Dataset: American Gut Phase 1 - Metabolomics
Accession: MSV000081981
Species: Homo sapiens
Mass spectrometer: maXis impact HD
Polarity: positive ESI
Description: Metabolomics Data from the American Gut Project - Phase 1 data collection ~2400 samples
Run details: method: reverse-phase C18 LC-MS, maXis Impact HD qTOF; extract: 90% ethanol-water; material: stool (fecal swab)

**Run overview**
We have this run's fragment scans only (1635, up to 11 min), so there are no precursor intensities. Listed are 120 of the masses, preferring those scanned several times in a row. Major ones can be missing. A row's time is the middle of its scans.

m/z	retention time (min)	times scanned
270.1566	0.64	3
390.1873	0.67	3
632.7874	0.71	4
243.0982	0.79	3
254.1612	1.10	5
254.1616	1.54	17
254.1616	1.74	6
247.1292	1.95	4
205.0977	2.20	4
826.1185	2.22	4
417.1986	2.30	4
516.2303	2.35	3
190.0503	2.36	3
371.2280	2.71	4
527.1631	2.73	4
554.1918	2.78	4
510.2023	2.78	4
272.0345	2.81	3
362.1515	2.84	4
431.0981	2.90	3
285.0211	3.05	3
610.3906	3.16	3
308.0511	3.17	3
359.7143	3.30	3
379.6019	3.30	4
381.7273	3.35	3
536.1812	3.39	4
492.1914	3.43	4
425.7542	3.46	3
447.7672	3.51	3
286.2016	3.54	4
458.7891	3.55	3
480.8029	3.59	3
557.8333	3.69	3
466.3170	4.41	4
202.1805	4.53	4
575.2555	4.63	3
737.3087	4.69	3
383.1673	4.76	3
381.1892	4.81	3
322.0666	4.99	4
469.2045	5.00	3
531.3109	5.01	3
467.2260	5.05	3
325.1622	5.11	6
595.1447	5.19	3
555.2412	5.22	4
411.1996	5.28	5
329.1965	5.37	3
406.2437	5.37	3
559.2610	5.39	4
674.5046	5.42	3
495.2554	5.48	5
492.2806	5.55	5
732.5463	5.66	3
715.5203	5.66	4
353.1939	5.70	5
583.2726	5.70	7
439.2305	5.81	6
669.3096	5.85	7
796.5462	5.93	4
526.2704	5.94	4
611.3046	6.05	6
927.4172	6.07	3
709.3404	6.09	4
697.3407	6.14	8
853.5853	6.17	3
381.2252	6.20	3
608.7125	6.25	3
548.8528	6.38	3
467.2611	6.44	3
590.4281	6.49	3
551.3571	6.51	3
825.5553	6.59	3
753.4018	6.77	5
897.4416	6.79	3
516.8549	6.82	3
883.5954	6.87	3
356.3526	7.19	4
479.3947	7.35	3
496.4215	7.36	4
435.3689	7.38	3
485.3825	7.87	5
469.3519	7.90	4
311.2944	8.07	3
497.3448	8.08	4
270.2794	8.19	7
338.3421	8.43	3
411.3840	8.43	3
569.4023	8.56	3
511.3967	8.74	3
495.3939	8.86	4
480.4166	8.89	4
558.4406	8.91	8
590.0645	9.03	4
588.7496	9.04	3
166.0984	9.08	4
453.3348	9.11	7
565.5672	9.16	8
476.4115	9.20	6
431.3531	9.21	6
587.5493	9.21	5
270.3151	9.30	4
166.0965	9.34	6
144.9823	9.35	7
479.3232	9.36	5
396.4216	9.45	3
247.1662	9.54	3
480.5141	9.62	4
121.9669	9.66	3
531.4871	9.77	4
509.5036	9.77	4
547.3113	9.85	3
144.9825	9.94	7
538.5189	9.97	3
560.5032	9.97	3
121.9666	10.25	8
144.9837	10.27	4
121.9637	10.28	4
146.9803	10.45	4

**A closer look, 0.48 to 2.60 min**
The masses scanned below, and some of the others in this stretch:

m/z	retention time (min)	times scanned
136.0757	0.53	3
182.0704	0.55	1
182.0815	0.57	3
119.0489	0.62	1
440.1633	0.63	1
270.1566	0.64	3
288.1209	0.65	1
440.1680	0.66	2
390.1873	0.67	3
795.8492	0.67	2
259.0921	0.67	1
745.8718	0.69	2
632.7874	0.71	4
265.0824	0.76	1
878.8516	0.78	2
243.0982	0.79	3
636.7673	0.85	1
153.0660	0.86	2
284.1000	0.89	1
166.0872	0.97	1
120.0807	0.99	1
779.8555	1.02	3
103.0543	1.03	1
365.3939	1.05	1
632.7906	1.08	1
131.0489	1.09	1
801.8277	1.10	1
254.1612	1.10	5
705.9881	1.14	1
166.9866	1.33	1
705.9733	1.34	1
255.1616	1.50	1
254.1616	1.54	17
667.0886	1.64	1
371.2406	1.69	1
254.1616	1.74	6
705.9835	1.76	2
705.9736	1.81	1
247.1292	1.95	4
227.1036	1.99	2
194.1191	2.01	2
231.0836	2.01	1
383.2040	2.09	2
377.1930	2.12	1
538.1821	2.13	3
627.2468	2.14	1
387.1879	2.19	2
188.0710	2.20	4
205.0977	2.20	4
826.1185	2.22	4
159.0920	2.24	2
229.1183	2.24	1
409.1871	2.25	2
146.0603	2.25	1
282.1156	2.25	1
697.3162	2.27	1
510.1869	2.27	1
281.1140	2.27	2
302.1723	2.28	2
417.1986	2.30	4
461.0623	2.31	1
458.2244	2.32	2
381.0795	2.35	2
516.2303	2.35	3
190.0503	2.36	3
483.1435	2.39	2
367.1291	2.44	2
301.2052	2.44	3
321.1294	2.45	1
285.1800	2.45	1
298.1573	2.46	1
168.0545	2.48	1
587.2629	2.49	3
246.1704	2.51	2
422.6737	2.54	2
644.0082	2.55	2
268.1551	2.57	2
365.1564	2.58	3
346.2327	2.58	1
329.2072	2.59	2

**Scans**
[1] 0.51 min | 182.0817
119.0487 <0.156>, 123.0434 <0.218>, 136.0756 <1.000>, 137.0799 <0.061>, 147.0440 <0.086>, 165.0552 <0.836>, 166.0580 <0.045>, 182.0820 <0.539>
Neutral formula C9H11NO3 ([M+H]+); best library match Tyrosine, SMILES NC(Cc1ccc(O)cc1)C(=O)O.
Fragment ions: 182.0820 = C9H12NO3+ (precursor); 165.0552 = C9H9O3+ loss of NH3; 147.0440 = C9H7O2+ loss of H2O + NH3; 136.0756 = C8H10NO+ loss of CH2O2; 123.0434 = C7H7O2+ loss of C2H5NO; 119.0487 = C8H7O+ loss of CH5NO2

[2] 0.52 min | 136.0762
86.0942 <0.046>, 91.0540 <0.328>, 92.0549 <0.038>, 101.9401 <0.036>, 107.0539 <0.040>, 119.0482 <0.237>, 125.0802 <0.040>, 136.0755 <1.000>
Composition C8H10NO+; not identified further. May be an in-source fragment. Estimated probability 1.00.
Fragment ions: 136.0755 = C8H10NO+ (precursor); 119.0482 = C8H7O+ loss of NH3; 91.0540 = C7H7+ loss of CH3NO

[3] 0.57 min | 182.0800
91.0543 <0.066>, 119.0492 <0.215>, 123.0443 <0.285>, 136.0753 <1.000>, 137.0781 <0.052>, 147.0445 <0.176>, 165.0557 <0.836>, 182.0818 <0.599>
Neutral formula C9H11NO3 ([M+H]+); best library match Tyrosine, SMILES c1cc(O)ccc1CC(N)C(=O)O. Belongs to Organic acids and derivatives / Carboxylic acids and derivatives.
Fragment ions: 182.0818 = C9H12NO3+ (precursor); 147.0445 = C9H7O2+ loss of H2O + NH3; 136.0753 = C8H10NO+ loss of CH2O2; 123.0443 = C7H7O2+ loss of C2H5NO; 119.0492 = C8H7O+ loss of CH5NO2; 91.0543 = C7H7+ loss of C2H5NO3

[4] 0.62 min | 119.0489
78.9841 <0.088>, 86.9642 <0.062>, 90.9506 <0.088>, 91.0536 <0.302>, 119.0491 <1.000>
Composition C8H7O+; not identified further. May be an in-source fragment. Estimated probability 0.92.
Fragment ions: 119.0491 = C8H7O+ (precursor); 91.0536 = C7H7+ loss of CO

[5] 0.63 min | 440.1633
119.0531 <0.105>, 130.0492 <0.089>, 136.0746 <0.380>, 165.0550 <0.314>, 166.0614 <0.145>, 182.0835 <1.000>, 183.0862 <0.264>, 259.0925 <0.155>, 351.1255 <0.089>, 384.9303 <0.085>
[M+H]+ of C19H25N3O9; a weak lead is Glu-Glu-Tyr, NC(CCC(=O)O)C(=O)NC(CCC(=O)O)C(=O)NC(Cc1ccc(O)cc1)C(=O)O or something close to it. Estimated probability 0.52.
Chance of each structure for C19H25N3O9 [M+H]+: Glu-Glu-Tyr, NC(CCC(=O)O)C(=O)NC(CCC(=O)O)C(=O)NC(Cc1ccc(O)cc1)C(=O)O, p=41%; Glu-Tyr-Glu, NC(CCC(=O)O)C(=O)NC(Cc1ccc(O)cc1)C(=O)NC(CCC(=O)O)C(=O)O, p=3%; something else, p=56%
Fragment ions: 259.0925 = C10H15N2O6+; 182.0835 = C12H10N2+•; 166.0614 = C7H8N3O2+; 165.0550 = C9H9O3+; 136.0746 = C8H10NO+; 130.0492 = C5H8NO3+

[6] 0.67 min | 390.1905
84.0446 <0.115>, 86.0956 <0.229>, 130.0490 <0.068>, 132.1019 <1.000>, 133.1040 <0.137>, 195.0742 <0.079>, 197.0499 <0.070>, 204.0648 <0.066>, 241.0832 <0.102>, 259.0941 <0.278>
Small ions: 132.1019 C6H14NO2+, 130.0490 C5H8NO3+, 86.0956 C5H12N+, 84.0446 C4H6NO+. Often a marker: 86.0956 (leucine or isoleucine immonium); isomers are possible.

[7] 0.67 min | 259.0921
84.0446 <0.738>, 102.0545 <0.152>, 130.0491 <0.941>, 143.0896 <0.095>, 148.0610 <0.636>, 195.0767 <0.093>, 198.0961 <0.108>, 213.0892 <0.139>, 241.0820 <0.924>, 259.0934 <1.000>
Composition C10H15N2O6+; not identified further. Estimated probability 1.00. Likely class: Carboxylic acids and derivatives.
Fragment ions: 259.0934 = C10H15N2O6+ (precursor); 241.0820 = C10H13N2O5+ loss of H2O; 195.0767 = C9H11N2O3+ loss of CH2O2 + H2O; 148.0610 = C5H10NO4+; 130.0491 = C5H8NO3+; 102.0545 = C4H8NO2+; 84.0446 = C4H6NO+

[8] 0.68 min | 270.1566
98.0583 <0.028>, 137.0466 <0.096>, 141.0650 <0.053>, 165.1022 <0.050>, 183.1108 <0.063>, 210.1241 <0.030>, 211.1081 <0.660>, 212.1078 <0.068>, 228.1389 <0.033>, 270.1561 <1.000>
Ion C11H20N5O3+, likely [M+H]+ of C11H19N5O3; structure open. Estimated probability 0.92. Likely class: Carboxylic acids and derivatives.
Chance of each structure for C11H19N5O3 [M+H]+: N=C(N)NCCCC1NC(=O)C2CC(O)CN2C1=O (in silico), p=15%; NC(N)=NCCCC1NC2CCC(C(=O)O)N2C1=O (in silico), p=3%; something else, p=82%
Fragment ions: 270.1561 = C11H20N5O3+ (precursor); 211.1081 = C10H15N2O3+ loss of CH5N3; 210.1241 = C10H16N3O2+ loss of CH4N2O; 165.1022 = C9H13N2O+; 141.0650 = C6H9N2O2+; 137.0466 = C7H7NO2+•

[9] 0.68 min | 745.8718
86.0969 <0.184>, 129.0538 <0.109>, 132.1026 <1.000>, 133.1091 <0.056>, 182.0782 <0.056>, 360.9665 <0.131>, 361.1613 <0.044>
Small ions: 132.1026 C6H14NO2+, 86.0969 C5H12N+. Often a marker: 86.0969 (leucine or isoleucine immonium); isomers are possible.

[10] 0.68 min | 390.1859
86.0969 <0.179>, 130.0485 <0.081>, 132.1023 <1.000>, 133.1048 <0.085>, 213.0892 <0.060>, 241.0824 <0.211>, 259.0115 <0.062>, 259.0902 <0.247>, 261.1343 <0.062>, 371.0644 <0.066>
Small ions: 132.1023 C6H14NO2+, 86.0969 C5H12N+. Often a marker: 86.0969 (leucine or isoleucine immonium); isomers are possible.

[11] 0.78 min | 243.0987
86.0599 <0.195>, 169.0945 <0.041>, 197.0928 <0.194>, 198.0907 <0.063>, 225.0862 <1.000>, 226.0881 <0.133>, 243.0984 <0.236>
Ion C10H15N2O5+, likely [M+H]+ of C10H14N2O5; structure open. Estimated probability 0.95. Likely class: Carboxylic acids and derivatives.
Chance of each structure for C10H14N2O5 [M+H]+: O=C(O)CCC1NC(=O)C2CC(O)CN2C1=O (in silico), p=21%; something else, p=79%
Fragment ions: 243.0984 = C10H15N2O5+ (precursor); 225.0862 = C10H13N2O4+ loss of H2O; 197.0928 = C9H13N2O3+ loss of CH2O2; 86.0599 = C4H8NO+

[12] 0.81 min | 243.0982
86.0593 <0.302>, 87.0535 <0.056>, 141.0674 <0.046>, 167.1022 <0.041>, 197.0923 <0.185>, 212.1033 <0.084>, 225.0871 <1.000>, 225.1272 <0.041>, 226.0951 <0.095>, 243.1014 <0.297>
Ion C10H15N2O5+, likely [M+H]+ of C10H14N2O5; structure open. Estimated probability 0.95. Likely class: Carboxylic acids and derivatives.
Chance of each structure for C10H14N2O5 [M+H]+: O=C(O)CCC1NC(=O)C2CC(O)CN2C1=O (in silico), p=21%; something else, p=79%
Fragment ions: 225.0871 = C10H13N2O4+ loss of H2O; 197.0923 = C9H13N2O3+ loss of CH2O2; 86.0593 = C4H8NO+

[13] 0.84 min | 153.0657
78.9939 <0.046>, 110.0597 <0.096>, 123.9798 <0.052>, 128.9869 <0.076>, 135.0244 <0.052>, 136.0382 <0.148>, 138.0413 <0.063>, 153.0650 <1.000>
Ion C7H9N2O2+, likely [M+H]+ of C7H8N2O2; structure open. Estimated probability 0.99.
Chance of each structure for C7H8N2O2 [M+H]+: N1-Methyl-2-pyridone-5-carboxamide, Cn1cc(C(N)=O)ccc1=O, p=35%; 5-methyl-4-oxo-3H-pyridine-3-carboxamide, CC1=CN=CC(C(N)=O)C1=O, p=7%; N1-Methyl-4-pyridone-3-carboxamide, Cn1ccc(=O)c(C(N)=O)c1, p=5%; something else, p=53%
Fragment ions: 153.0650 = C7H9N2O2+ (precursor); 138.0413 = C6H6N2O2+•; 136.0382 = C7H6NO2+ loss of NH3; 110.0597 = C6H8NO+ loss of HNCO

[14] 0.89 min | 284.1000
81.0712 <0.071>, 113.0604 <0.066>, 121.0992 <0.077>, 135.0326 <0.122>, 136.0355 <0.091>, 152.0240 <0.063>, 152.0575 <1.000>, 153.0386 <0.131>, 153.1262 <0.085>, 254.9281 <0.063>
Ion C10H14N5O5+, likely [M+H]+ of C10H13N5O5; structure open. Estimated probability 0.95. Likely class: Purine nucleosides.
Chance of each structure for C10H13N5O5 [M+H]+: Guanosine, Nc1nc2c(ncn2C2OC(CO)C(O)C2O)c(=O)[nH]1, p=41%; something else, p=59%
Fragment ions: 152.0575 = C7H8N2O2+•; 113.0604 = C6H9O2+

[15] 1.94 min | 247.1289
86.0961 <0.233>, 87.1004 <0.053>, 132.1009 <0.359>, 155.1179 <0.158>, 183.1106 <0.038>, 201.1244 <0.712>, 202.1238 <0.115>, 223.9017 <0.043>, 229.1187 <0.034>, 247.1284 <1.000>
Composition C10H19N2O5+; not identified further. This scan alone may not settle the call.

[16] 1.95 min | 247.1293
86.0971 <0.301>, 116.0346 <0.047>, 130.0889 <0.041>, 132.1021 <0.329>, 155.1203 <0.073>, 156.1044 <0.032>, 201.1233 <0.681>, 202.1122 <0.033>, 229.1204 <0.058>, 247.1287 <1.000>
Ion C10H19N2O5+, likely [M+H]+ of C10H18N2O5; structure open. Estimated probability 0.97.
Chance of each structure for C10H18N2O5 [M+H]+: beta-Aspartylleucine, CC(C)CC(NC(=O)CC(N)C(=O)O)C(=O)O, p=17%; beta-Asp-Ile, CCC(C)C(NC(=O)CC(N)C(=O)O)C(=O)O, p=11%; Asp-Ile, CCC(C)C(NC(=O)C(N)CC(=O)O)C(=O)O, p=6%; aspartylleucine, CC(C)CC(NC(=O)C(N)CC(=O)O)C(=O)O, p=4%; something else, p=62%
Fragment ions: 247.1287 = C10H19N2O5+ (precursor); 201.1233 = C9H17N2O3+ loss of CH2O2; 132.1021 = C6H14NO2+; 116.0346 = C4H6NO3+; 86.0971 = C5H12N+

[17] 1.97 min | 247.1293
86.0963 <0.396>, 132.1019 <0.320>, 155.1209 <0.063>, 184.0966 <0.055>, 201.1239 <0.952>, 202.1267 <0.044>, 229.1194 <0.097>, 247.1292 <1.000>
Composition C10H19N2O5+; not identified further. Another ion of the same compound would help confirm this. Estimated probability 0.94.
Fragment ions: 247.1292 = C10H19N2O5+ (precursor); 201.1239 = C9H17N2O3+ loss of CH2O2; 184.0966 = C9H14NO3+ loss of CH5NO2; 132.1019 = C6H14NO2+; 86.0963 = C5H12N+

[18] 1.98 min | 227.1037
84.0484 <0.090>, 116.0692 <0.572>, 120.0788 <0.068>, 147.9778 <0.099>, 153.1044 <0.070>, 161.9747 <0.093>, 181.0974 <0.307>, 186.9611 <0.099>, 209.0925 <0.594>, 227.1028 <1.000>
Composition C10H15N2O4+; not identified further. This scan alone may not settle the call.

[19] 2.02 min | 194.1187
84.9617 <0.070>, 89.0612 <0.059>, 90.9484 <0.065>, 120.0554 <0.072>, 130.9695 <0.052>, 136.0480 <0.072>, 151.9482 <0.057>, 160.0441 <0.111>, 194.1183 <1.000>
Tentative composition C11H16NO2+. This scan alone may not settle the call.

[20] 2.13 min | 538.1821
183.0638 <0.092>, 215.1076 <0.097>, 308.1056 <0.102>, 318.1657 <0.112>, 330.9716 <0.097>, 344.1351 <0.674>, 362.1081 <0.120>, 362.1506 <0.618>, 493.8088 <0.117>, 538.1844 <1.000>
Tentative composition C24H29FN3O10+. Estimated probability 0.58. Likely class: Quinolines and derivatives.
Chance of each structure for C24H28FN3O10 [M+H]+: CC1COc2c(N3CCN(C)CC3)c(F)cc3c(=O)c(C(=O)OC4OC(C(=O)O)C(O)C(O)C4O)cn1c23, p=31%; something else, p=69%
Fragment ions: 538.1844 = C24H29FN3O10+ (precursor); 362.1506 = C18H21FN3O4+; 362.1081 = C14H20NO10+; 308.1056 = C22H14NO+

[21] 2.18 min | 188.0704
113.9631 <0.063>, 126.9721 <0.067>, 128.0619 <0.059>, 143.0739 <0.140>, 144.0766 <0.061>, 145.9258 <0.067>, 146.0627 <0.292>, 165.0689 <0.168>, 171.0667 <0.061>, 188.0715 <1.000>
Composition C11H10NO2+; not identified further.

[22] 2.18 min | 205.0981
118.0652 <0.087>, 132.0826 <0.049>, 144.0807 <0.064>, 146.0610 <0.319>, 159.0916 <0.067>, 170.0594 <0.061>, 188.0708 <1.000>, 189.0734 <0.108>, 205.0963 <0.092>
Neutral formula C11H12N2O2 ([M+H]+); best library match Tryptophan, SMILES NC(Cc1c[nH]c2ccccc12)C(=O)O. Could also be O=C(O)CNCc1c[nH]c2ccccc12.
Fragment ions: 205.0963 = C11H13N2O2+ (precursor); 188.0708 = C11H10NO2+ loss of NH3; 170.0594 = C11H8NO+ loss of H2O + NH3; 159.0916 = C10H11N2+ loss of CH2O2; 144.0807 = C10H10N+ loss of CH3NO2; 118.0652 = C8H8N+ loss of C3H5NO2

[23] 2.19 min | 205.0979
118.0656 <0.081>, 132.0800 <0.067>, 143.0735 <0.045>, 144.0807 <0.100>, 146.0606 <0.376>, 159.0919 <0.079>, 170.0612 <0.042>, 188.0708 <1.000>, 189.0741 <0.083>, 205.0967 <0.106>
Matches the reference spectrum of Tryptophan. Formula C11H12N2O2, ion [M+H]+, structure c1ccc2[nH]cc(CC(N)C(=O)O)c2c1. The isomer O=C(O)CNCc1c[nH]c2ccccc12 fits about as well.
Fragment ions: 205.0967 = C11H13N2O2+ (precursor); 188.0708 = C11H10NO2+ loss of NH3; 159.0919 = C10H11N2+ loss of CH2O2; 146.0606 = C9H8NO+ loss of C2H5NO; 144.0807 = C10H10N+ loss of CH3NO2; 132.0800 = C9H10N+ loss of C2H3NO2; 118.0656 = C8H8N+ loss of C3H5NO2

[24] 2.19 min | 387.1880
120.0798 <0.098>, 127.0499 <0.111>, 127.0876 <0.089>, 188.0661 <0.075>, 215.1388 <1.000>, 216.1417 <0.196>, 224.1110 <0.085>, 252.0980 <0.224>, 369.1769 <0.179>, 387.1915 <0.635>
Ranked ion formulas (unconfirmed): C16H27N4O7+, score 0.09. Neutral losses: H2O to 369.1769. Small ions: 127.0499 C5H7N2O2+, 120.0798 C8H10N+.

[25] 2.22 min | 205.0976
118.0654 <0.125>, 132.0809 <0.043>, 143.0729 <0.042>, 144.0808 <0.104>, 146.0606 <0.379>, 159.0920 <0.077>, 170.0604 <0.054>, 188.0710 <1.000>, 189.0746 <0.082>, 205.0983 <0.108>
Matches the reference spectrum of Tryptophan. Formula C11H12N2O2, ion [M+H]+, structure NC(Cc1c[nH]c2ccccc12)C(=O)O. The spectrum does not separate it from O=C(O)CNCc1c[nH]c2ccccc12. Belongs to Indoles and derivatives.
Fragment ions: 205.0983 = C11H13N2O2+ (precursor); 188.0710 = C11H10NO2+ loss of NH3; 170.0604 = C11H8NO+ loss of H2O + NH3; 159.0920 = C10H11N2+ loss of CH2O2; 146.0606 = C9H8NO+ loss of C2H5NO; 144.0808 = C10H10N+ loss of CH3NO2; 132.0809 = C9H10N+ loss of C2H3NO2; 118.0654 = C8H8N+ loss of C3H5NO2

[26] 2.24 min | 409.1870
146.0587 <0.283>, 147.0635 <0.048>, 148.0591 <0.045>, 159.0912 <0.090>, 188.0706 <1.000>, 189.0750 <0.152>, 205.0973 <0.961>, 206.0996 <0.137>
Appears at about the same time as scan 22, and the two masses fit one molecule, C11H12N2O2, as [M+H]+ there and [2M+H]+ here. The ion is then C22H25N4O4+.
Fragment ions: 205.0973 = C11H13N2O2+; 188.0706 = C11H10NO2+; 159.0912 = C10H11N2+; 146.0587 = C7H6N4+•

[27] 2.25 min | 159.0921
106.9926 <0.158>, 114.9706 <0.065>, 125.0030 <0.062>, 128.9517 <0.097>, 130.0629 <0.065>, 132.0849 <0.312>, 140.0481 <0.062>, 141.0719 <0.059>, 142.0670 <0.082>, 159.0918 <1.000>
Composition C10H11N2+; not identified further. This scan alone may not settle the call.

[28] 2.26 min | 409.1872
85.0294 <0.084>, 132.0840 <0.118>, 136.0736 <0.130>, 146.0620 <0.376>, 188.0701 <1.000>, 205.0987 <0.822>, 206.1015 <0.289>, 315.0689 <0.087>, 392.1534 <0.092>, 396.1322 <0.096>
Appears at about the same time as scan 22, and together they fit one molecule, C11H12N2O2, as [M+H]+ there and [2M+H]+ here. The ion is then C22H25N4O4+.
Fragment ions: 188.0701 = C11H10NO2+

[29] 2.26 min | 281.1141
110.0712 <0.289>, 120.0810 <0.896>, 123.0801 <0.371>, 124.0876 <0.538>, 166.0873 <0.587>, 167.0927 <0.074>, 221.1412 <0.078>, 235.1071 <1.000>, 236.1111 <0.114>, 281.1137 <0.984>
Ion C13H17N2O5+, likely [M+H]+ of C13H16N2O5; structure open. Estimated probability 0.96. Likely class: Carboxylic acids and derivatives.
Chance of each structure for C13H16N2O5 [M+H]+: beta-aspartyl-phenylalanine, NC(CC(=O)NC(Cc1ccccc1)C(=O)O)C(=O)O, p=11%; Asp-Phe, NC(CC(=O)O)C(=O)NC(Cc1ccccc1)C(=O)O, p=4%; something else, p=85%
Fragment ions: 281.1137 = C13H17N2O5+ (precursor); 235.1071 = C12H15N2O3+ loss of CH2O2; 123.0801 = C8H11O+; 120.0810 = C8H10N+

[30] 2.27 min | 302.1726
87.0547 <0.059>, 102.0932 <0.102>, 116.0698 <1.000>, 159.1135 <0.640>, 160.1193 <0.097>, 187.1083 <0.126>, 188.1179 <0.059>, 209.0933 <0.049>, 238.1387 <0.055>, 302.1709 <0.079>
[M+H]+ of C13H23N3O5; a weak lead is Ser-Val-Pro, CC(C)C(NC(=O)C(N)CO)C(=O)N1CCCC1C(=O)O or something close to it. Estimated probability 0.69.
Fragment ions: 302.1709 = C13H24N3O5+ (precursor); 238.1387 = C8H20N3O5+ loss of C5H4; 188.1179 = C11H14N3+; 187.1083 = C8H15N2O3+; 159.1135 = C7H15N2O2+; 116.0698 = C5H10NO2+; 87.0547 = C3H7N2O+

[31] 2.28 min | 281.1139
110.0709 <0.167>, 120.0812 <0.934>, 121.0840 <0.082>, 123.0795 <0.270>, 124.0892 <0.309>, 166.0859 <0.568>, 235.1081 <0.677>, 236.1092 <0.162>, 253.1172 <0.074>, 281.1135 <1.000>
Ion C13H17N2O5+, likely [M+H]+ of C13H16N2O5; structure open. Estimated probability 0.96. Likely class: Carboxylic acids and derivatives.
Chance of each structure for C13H16N2O5 [M+H]+: beta-aspartyl-phenylalanine, NC(CC(=O)NC(Cc1ccccc1)C(=O)O)C(=O)O, p=11%; Asp-Phe, NC(CC(=O)O)C(=O)NC(Cc1ccccc1)C(=O)O, p=4%; something else, p=85%
Fragment ions: 281.1135 = C13H17N2O5+ (precursor); 253.1172 = C12H17N2O4+ loss of CO; 235.1081 = C12H15N2O3+ loss of CH2O2; 166.0859 = C9H12NO2+; 123.0795 = C8H11O+; 120.0812 = C8H10N+

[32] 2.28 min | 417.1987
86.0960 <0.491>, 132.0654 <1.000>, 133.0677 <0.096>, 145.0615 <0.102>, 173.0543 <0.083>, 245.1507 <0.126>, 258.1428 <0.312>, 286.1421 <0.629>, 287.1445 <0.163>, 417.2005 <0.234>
Ion C17H29N4O8+, likely [M+H]+ of C17H28N4O8; structure open. Estimated probability 0.95. Likely class: Carboxylic acids and derivatives.
Chance of each structure for C17H28N4O8 [M+H]+: CCC(C)C(NC(=O)C(CC(=O)O)NC(=O)CN)C(=O)N1CC(O)CC1C(=O)O (in silico), p=7%; CC(C)CC(NC(=O)CNC(=O)C(N)CC(=O)O)C(=O)N1CC(O)CC1C(=O)O (in silico), p=7%; CCC(C)C(NC(=O)CNC(=O)C(N)CC(=O)O)C(=O)N1CC(O)CC1C(=O)O (in silico), p=4%; something else, p=82%
Fragment ions: 417.2005 = C17H29N4O8+ (precursor); 258.1428 = C11H20N3O4+; 245.1507 = C14H19N3O+•; 173.0543 = C6H9N2O4+; 132.0654 = C5H10NO3+; 86.0960 = C5H12N+

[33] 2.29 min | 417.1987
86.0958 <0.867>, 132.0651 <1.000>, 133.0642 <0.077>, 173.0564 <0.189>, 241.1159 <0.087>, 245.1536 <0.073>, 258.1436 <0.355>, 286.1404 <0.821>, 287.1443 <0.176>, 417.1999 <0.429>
Ion C17H29N4O8+, likely [M+H]+ of C17H28N4O8; structure open. Estimated probability 0.98. Likely class: Carboxylic acids and derivatives.
Chance of each structure for C17H28N4O8 [M+H]+: CCC(C)C(NC(=O)C(CC(=O)O)NC(=O)CN)C(=O)N1CC(O)CC1C(=O)O (in silico), p=7%; CC(C)CC(NC(=O)CNC(=O)C(N)CC(=O)O)C(=O)N1CC(O)CC1C(=O)O (in silico), p=7%; CCC(C)C(NC(=O)CNC(=O)C(N)CC(=O)O)C(=O)N1CC(O)CC1C(=O)O (in silico), p=4%; something else, p=82%
Fragment ions: 417.1999 = C17H29N4O8+ (precursor); 258.1436 = C11H20N3O4+; 173.0564 = C6H9N2O4+; 133.0642 = C9H9O+; 132.0651 = C5H10NO3+; 86.0958 = C5H12N+

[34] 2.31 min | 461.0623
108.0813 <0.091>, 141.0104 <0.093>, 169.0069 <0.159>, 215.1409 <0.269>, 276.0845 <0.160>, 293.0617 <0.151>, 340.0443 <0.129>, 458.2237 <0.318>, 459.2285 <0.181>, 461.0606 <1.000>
Small ions: 108.0813 C7H10N+.

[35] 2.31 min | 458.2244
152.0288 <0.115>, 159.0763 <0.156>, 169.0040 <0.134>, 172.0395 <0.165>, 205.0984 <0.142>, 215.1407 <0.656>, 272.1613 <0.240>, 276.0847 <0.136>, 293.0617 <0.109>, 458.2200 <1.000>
Unassigned.

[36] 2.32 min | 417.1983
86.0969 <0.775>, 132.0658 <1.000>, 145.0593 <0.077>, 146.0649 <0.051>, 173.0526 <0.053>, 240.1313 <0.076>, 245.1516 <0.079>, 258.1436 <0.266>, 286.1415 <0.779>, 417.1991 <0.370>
Ion C17H29N4O8+, likely [M+H]+ of C17H28N4O8; structure open. Estimated probability 0.98.
Chance of each structure for C17H28N4O8 [M+H]+: CCC(C)C(NC(=O)C(CC(=O)O)NC(=O)CN)C(=O)N1CC(O)CC1C(=O)O (in silico), p=7%; CC(C)CC(NC(=O)CNC(=O)C(N)CC(=O)O)C(=O)N1CC(O)CC1C(=O)O (in silico), p=7%; CCC(C)C(NC(=O)CNC(=O)C(N)CC(=O)O)C(=O)N1CC(O)CC1C(=O)O (in silico), p=4%; something else, p=82%
Fragment ions: 417.1991 = C17H29N4O8+ (precursor); 258.1436 = C11H20N3O4+; 132.0658 = C5H10NO3+; 86.0969 = C5H12N+

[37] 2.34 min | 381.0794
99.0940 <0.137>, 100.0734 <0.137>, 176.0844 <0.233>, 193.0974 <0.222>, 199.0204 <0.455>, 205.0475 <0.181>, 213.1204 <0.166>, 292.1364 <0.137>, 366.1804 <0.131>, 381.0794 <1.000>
Tentative composition C15H18NaO10+. This scan alone may not settle the call.

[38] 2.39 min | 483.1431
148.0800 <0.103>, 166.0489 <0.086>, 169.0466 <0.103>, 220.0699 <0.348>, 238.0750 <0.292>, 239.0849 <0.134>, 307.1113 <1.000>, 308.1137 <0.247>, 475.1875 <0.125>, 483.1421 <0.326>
Tentative composition C19H21F2N6O7+. This scan alone may not settle the call. Estimated probability 0.64.
Chance of each structure for C19H20F2N6O7 [M+H]+: O=C(O)C1OC(OC(Cn2cncn2)(Cn2cncn2)c2ccc(F)cc2F)C(O)C(O)C1O, p=22%; something else, p=78%
Fragment ions: 483.1421 = C19H21F2N6O7+ (precursor); 307.1113 = C13H13F2N6O+; 238.0750 = C6H10F2N5O3+; 166.0489 = C8H8NO3+

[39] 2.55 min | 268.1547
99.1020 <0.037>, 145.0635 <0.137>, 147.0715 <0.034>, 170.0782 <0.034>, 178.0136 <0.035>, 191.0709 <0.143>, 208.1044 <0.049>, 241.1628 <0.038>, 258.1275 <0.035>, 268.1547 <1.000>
Tentative composition C14H22NO4+.

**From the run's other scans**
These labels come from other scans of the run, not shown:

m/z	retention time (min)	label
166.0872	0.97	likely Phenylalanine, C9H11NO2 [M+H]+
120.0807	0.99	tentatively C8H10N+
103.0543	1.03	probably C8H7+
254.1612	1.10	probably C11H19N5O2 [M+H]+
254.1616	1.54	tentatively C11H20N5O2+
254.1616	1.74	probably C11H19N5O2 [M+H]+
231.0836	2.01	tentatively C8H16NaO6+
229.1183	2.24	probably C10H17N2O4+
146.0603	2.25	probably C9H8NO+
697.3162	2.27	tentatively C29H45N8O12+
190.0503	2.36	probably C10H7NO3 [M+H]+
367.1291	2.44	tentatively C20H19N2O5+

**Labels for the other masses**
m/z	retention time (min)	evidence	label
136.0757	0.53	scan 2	C8H10NO+
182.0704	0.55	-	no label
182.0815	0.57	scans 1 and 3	putatively Tyrosine, C9H11NO3 [M+H]+
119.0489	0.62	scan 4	C8H7O+
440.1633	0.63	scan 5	tentatively Glu-Glu-Tyr or an isomer, C19H25N3O9 [M+H]+
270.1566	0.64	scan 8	probably C11H19N5O3 [M+H]+
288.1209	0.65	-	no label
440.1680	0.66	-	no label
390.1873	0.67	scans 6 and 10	no label
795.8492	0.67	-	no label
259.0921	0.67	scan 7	C10H15N2O6+
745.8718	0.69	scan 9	no label
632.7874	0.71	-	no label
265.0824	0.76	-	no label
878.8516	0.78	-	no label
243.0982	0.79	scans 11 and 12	probably C10H14N2O5 [M+H]+
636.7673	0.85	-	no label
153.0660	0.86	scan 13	probably C7H8N2O2 [M+H]+
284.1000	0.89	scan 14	probably C10H13N5O5 [M+H]+
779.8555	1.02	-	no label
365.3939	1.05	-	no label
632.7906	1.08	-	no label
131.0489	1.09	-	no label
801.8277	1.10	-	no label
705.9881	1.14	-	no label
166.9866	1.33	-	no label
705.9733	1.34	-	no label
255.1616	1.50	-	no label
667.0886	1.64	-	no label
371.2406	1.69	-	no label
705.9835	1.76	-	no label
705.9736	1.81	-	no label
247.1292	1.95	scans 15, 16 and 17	probably C10H18N2O5 [M+H]+
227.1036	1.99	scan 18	probably C10H15N2O4+
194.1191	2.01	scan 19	tentatively C11H16NO2+
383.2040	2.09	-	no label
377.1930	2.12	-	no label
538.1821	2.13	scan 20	tentatively C24H29FN3O10+
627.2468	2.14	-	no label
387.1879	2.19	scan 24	no label
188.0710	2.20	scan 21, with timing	probably [M+H-NH3]+ of the molecule that gives 205.0977 (putatively Tryptophan or an isomer)
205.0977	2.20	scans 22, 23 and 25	putatively Tryptophan or an isomer, C11H12N2O2 [M+H]+
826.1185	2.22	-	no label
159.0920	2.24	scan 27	probably C10H11N2+
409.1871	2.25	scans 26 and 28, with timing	probably [2M+H]+ of the molecule that gives 205.0977 (putatively Tryptophan or an isomer)
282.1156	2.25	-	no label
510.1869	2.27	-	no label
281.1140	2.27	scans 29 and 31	probably C13H16N2O5 [M+H]+
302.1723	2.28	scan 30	tentatively Ser-Val-Pro or an isomer, C13H23N3O5 [M+H]+
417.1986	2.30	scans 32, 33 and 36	probably C17H28N4O8 [M+H]+
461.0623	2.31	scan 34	no label
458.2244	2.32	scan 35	no label
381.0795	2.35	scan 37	tentatively C15H18NaO10+
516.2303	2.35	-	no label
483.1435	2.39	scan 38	tentatively C19H21F2N6O7+
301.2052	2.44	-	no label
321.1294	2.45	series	likely a PEG-type polymer or detergent, one of a series 44.026 Da apart in neutral mass
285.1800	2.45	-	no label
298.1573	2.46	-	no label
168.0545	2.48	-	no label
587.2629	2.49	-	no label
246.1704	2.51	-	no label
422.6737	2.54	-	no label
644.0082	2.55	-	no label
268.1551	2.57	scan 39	tentatively C14H22NO4+
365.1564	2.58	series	likely a PEG-type polymer or detergent, one of a series 44.026 Da apart in neutral mass
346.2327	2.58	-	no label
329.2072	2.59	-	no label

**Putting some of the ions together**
- At 2.20 min, 3 masses probably come from one molecule, putatively Tryptophan or an isomer (C11H12N2O2): 205.0977 [M+H]+, 409.1871 [2M+H]+ and 188.0710 [M+H-NH3]+.